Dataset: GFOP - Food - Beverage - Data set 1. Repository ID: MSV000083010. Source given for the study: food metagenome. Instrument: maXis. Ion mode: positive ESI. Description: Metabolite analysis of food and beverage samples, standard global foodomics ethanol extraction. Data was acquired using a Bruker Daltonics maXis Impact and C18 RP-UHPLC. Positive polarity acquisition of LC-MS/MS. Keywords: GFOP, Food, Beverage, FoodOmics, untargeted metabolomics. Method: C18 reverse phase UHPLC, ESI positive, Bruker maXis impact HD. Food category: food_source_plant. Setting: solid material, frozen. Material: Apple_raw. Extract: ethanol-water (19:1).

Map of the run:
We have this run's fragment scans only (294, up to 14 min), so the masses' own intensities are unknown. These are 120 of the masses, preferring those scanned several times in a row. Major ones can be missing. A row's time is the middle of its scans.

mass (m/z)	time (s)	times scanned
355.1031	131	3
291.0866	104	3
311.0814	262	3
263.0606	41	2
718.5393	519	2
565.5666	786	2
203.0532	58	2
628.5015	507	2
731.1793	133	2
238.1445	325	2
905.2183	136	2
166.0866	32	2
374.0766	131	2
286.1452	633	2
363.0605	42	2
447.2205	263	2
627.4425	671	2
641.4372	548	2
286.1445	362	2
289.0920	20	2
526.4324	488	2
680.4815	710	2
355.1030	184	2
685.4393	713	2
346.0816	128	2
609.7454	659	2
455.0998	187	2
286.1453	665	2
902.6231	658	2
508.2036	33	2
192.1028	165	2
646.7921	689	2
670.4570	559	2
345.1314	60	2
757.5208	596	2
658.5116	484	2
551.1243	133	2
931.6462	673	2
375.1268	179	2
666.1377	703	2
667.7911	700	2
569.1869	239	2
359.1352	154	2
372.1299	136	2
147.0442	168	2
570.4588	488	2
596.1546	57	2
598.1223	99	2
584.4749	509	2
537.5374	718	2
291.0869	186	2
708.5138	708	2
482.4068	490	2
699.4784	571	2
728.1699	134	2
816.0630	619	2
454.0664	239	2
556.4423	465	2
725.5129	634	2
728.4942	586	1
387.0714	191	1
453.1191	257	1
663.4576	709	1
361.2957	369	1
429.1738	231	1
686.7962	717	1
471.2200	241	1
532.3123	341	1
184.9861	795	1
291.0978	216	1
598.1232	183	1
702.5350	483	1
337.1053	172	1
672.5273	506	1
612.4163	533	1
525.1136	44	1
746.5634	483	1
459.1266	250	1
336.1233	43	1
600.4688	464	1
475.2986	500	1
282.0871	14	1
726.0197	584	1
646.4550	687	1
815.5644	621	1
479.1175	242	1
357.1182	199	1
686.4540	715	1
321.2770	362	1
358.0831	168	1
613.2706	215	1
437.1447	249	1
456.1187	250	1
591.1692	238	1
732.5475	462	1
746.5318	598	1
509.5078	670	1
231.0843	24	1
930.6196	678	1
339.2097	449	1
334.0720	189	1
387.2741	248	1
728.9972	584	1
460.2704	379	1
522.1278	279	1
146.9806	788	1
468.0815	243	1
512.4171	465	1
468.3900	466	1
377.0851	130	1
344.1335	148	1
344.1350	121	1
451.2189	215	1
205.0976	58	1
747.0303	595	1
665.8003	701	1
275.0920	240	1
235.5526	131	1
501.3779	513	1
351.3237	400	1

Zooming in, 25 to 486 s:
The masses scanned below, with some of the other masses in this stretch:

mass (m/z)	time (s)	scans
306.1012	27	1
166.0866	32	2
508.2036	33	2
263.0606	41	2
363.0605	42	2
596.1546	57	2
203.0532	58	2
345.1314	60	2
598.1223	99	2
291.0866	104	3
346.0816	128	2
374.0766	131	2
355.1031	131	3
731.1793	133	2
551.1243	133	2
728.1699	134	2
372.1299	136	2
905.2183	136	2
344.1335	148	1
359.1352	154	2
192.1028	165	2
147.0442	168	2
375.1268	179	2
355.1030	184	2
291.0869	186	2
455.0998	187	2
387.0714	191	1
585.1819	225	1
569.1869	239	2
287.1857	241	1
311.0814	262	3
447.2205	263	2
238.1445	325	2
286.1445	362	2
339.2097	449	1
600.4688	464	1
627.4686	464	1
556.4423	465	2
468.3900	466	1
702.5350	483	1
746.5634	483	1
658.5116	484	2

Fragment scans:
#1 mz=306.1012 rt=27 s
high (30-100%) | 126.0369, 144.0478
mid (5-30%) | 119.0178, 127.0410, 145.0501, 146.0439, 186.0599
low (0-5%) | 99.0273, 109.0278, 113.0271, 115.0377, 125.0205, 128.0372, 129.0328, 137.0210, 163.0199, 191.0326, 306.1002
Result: C12H20NO6S+; most likely C12H19NO6S as [M+H]+. No structure assigned. This scan alone may not settle the call. (p = 0.88).
Chance of each structure for C12H19NO6S [M+H]+:
  Cc1ncsc1CCOC1OC(CO)C(O)C(O)C1O (in silico) (16%)
  none of these (84%)

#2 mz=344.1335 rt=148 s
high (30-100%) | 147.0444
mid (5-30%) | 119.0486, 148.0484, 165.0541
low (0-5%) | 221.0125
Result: [M+NH4]+ of C15H18O8; a weak lead is Coumaroyl Hexoside, O=C(C=Cc1ccc(O)cc1)OC1OC(CO)C(O)C(O)C1O or something close to it. (p = 0.57)

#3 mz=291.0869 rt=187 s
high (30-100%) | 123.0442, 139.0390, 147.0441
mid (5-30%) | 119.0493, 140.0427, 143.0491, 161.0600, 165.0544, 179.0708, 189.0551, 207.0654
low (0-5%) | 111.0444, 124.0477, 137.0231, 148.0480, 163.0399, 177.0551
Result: [M+H]+ of epicatechin (C15H14O6); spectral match. Oc1cc(O)c2c(c1)OC(c1ccc(O)c(O)c1)C(O)C2 The spectrum does not separate it from 3`,4,4`,5,7-Pentahydroxyflavan (Oc1cc(O)c2c(c1)OC(c1ccc(O)c(O)c1)CC2O).

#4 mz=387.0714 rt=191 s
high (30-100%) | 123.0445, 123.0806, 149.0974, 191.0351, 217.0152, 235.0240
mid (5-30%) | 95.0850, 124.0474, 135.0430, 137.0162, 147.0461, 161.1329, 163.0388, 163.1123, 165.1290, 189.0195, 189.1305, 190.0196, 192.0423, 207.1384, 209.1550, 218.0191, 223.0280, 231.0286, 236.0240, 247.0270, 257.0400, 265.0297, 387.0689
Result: Ion formula probably C19H15O9+.

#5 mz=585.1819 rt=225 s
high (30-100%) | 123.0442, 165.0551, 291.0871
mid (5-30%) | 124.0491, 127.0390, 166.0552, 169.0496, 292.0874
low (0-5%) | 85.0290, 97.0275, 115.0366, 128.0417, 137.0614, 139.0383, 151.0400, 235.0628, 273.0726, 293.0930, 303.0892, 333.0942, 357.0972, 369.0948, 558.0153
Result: [M+H]+ of C26H32O15; a weak lead is 3-hydroxyphloretin 2'-O-xylosylglucoside, O=C(CCc1ccc(O)c(O)c1)c1c(O)cc(O)cc1OC1OC(COC2OCC(O)C(O)C2O)C(O)C(O)C1O or something close to it. (p = 0.52) Class: Flavonoids.

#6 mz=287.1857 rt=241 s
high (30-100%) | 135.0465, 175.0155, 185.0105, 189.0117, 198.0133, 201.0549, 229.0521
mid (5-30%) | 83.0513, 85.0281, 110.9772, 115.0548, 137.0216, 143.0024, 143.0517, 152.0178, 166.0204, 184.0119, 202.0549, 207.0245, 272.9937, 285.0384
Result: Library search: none. Formula: undetermined. Low-mass fragments fit 85.0281 C4H5O2+.

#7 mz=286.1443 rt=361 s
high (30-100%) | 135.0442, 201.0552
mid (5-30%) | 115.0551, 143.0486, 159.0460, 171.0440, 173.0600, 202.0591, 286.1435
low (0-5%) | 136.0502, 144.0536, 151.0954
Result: Level 2: Piperine | C17H19NO3 | [M+H]+ | O=C(C=CC=Cc1ccc2c(c1)OCO2)N1CCCCC1

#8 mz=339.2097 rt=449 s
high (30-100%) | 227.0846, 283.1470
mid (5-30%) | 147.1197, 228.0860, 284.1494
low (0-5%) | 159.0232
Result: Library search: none. Candidate ion formulas, none certain: C18H31N2O2S+, score 0.14. Mass differences fit C4H8 to 283.1470.

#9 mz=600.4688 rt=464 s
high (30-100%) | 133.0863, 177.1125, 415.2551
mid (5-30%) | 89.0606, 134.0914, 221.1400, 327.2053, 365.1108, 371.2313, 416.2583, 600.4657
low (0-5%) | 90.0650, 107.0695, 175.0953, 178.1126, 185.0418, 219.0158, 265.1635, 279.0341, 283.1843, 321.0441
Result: Likely Polidocanol, CCCCCCCCCCCCOCCOCCOCCOCCOCCOCCOCCOCCOCCO or a close isomer (C30H62O10, [M+NH4]+). (p = 0.72) Class: Organooxygen compounds.

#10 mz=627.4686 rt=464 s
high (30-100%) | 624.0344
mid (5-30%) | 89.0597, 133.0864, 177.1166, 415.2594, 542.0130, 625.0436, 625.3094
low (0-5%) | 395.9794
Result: Composition C32H67O11+; not identified further. This scan alone may not settle the call. Much of the strong signal is not assigned to this ion.

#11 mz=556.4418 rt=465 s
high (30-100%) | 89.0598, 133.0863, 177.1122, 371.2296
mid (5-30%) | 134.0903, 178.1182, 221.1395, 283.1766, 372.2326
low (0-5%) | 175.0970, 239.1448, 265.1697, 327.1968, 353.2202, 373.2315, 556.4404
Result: [M+NH4]+ of C28H58O9; a weak lead is Octaethylene glycol monododecyl ether, CCCCCCCCCCCCOCCOCCOCCOCCOCCOCCOCCOCCO or something close to it. (p = 0.66)

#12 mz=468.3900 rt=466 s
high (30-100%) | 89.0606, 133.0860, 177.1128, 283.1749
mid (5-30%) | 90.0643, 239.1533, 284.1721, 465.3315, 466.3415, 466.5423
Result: C24H54NO7+; most likely C24H50O7 as [M+NH4]+. No structure assigned. (p = 0.82).
Chance of each structure for C24H50O7 [M+NH4]+:
  Hexaethylene glycol monododecyl ether, CCCCCCCCCCCCOCCOCCOCCOCCOCCOCCO (38%)
  CCCCCCCCCCC(C)OCCOCCOCCOCCOCCOCCO (in silico) (5%)
  none of these (57%)

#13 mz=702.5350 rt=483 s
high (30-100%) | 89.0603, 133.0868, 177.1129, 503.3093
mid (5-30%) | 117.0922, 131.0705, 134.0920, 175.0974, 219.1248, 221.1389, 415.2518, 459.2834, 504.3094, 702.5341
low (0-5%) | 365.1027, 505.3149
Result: Ion formula probably C35H76NO12+. (p = 0.63).
Chance of each structure for C35H72O12 [M+NH4]+:
  CCCCCCCCCCCCCOCCOCCOCCOCCOCCOCCOCCOCCOCCOCCOCCO (26%)
  CCCCCCCCCCCC(C)OCCOCCOCCOCCOCCOCCOCCOCCOCCOCCOCCO (in silico) (4%)
  none of these (70%)

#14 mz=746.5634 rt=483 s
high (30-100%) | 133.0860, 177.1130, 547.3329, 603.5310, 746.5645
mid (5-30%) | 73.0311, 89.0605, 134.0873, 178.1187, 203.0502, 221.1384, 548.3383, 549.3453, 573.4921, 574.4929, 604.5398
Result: Ion formula probably C37H80NO13+. (p = 0.58).
Chance of each structure for C37H76O13 [M+NH4]+:
  CCCCCCCCCCCCCOCCOCCOCCOCCOCCOCCOCCOCCOCCOCCOCCOCCO (36%)
  none of these (64%)

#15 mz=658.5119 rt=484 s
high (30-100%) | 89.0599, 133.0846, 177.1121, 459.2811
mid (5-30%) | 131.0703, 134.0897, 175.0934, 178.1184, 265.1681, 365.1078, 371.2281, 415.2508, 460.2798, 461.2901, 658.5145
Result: C33H72NO11+; most likely C33H68O11 as [M+NH4]+. No structure assigned. (p = 0.90). Class: Organooxygen compounds.
Chance of each structure for C33H68O11 [M+NH4]+:
  CCCCCCCCCCCC(C)OCCOCCOCCOCCOCCOCCOCCOCCOCCOCCO (13%)
  C13-Alcohol-10-ethoxylate, CCCCCCCCCCCCCOCCOCCOCCOCCOCCOCCOCCOCCOCCOCCO (11%)
  none of these (76%)

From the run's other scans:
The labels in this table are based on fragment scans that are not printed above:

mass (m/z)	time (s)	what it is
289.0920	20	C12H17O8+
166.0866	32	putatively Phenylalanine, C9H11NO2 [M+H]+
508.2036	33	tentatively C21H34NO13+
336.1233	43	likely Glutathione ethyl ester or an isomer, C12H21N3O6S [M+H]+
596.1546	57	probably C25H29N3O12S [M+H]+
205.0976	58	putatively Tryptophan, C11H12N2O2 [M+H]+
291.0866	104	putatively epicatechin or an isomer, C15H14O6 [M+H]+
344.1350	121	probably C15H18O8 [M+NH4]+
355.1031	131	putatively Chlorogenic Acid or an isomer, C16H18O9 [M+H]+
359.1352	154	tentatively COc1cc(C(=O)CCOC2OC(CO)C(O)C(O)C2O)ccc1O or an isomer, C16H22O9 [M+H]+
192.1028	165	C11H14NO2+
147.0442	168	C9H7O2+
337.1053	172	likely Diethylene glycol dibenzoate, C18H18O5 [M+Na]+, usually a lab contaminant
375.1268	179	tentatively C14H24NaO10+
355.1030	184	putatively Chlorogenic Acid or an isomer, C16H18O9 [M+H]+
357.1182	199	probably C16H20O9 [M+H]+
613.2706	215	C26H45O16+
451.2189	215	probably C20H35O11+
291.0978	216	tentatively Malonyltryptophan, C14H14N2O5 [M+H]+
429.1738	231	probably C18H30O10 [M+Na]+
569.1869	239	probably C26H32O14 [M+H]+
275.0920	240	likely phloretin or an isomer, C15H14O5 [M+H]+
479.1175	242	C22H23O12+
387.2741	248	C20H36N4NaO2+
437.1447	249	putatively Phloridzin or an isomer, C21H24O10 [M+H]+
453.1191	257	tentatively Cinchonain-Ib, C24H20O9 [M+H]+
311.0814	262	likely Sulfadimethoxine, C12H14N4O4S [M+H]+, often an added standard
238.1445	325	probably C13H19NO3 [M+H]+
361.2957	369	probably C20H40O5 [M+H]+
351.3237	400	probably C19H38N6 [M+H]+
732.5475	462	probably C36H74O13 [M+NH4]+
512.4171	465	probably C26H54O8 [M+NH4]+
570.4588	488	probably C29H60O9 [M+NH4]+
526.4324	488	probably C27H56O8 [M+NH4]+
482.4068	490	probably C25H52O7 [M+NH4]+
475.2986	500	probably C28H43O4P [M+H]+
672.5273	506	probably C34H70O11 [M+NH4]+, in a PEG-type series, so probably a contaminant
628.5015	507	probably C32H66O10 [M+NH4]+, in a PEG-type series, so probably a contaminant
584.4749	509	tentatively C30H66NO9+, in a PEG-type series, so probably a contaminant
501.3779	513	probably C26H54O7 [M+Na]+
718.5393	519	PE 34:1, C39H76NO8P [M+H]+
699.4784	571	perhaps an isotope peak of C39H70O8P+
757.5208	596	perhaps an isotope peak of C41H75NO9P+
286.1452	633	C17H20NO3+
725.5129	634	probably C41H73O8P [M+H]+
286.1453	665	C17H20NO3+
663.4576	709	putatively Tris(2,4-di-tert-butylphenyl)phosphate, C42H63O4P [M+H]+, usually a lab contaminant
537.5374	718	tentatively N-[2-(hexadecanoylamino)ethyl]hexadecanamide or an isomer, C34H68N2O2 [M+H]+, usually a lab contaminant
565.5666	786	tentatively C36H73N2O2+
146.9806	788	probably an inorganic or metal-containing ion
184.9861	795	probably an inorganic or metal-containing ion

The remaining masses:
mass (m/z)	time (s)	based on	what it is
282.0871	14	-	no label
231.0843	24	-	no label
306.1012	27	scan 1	probably C12H19NO6S [M+H]+
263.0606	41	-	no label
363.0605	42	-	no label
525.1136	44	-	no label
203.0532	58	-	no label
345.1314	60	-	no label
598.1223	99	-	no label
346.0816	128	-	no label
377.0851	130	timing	probably [M+Na]+ of the molecule that gives 355.1031 (putatively Chlorogenic Acid or an isomer)
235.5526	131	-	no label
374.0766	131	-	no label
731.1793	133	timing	probably [2M+Na]+ of the molecule that gives 355.1031 (putatively Chlorogenic Acid or an isomer)
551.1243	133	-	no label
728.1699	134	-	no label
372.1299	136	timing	probably [M+NH4]+ of the molecule that gives 355.1031 (putatively Chlorogenic Acid or an isomer)
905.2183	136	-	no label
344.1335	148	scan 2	tentatively Coumaroyl Hexoside or an isomer, C15H18O8 [M+NH4]+
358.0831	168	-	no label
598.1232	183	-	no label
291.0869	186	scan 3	putatively epicatechin or an isomer, C15H14O6 [M+H]+
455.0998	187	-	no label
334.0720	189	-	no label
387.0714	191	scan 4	tentatively C19H15O9+
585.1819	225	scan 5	tentatively 3-hydroxyphloretin 2'-O-xylosylglucoside or an isomer, C26H32O15 [M+H]+
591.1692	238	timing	probably [M+Na]+ of the molecule that gives 569.1869 (C26H32O14)
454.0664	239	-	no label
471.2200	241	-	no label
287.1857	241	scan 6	no label
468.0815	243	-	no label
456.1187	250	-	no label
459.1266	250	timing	probably [M+Na]+ of the molecule that gives 437.1447 (putatively Phloridzin or an isomer)
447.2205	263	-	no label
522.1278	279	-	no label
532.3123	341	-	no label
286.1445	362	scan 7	putatively Piperine, C17H19NO3 [M+H]+
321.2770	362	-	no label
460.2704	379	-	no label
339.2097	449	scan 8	no label
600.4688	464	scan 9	likely Polidocanol or an isomer, C30H62O10 [M+NH4]+, usually a lab contaminant
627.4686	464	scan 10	probably C32H67O11+ (the spectrum may be mixed)
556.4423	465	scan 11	tentatively Octaethylene glycol monododecyl ether or an isomer, C28H58O9 [M+NH4]+, usually a lab contaminant
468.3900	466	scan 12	probably C24H50O7 [M+NH4]+
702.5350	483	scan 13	tentatively C35H76NO12+
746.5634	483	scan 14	tentatively C37H80NO13+
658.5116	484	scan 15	probably C33H68O11 [M+NH4]+
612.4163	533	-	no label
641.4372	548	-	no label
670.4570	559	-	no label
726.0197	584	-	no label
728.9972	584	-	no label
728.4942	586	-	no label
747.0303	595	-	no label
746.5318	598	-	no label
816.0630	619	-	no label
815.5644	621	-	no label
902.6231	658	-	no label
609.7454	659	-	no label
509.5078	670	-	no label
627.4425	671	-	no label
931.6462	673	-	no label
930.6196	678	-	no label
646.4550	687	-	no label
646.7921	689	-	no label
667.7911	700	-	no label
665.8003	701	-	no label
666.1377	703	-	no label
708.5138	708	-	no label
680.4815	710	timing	probably [M+NH4]+ of the molecule that gives 663.4576 (putatively Tris(2,4-di-tert-butylphenyl)phosphate), usually a lab contaminant
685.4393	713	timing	probably [M+Na]+ of the molecule that gives 663.4576 (putatively Tris(2,4-di-tert-butylphenyl)phosphate), usually a lab contaminant
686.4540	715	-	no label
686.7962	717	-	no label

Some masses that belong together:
- At 131 s, 4 masses probably come from one molecule, putatively Chlorogenic Acid or an isomer (C16H18O9): 355.1031 [M+H]+, 377.0851 [M+Na]+, 372.1299 [M+NH4]+ and 731.1793 [2M+Na]+.
- At 239 s, 2 masses probably come from one molecule, C26H32O14: 569.1869 [M+H]+ and 591.1692 [M+Na]+.
- At 249 s, 2 masses probably come from one molecule, putatively Phloridzin or an isomer (C21H24O10): 437.1447 [M+H]+ and 459.1266 [M+Na]+.
- At 709 s, 3 masses probably come from one molecule, putatively Tris(2,4-di-tert-butylphenyl)phosphate (C42H63O4P), usually a lab contaminant: 663.4576 [M+H]+, 685.4393 [M+Na]+ and 680.4815 [M+NH4]+.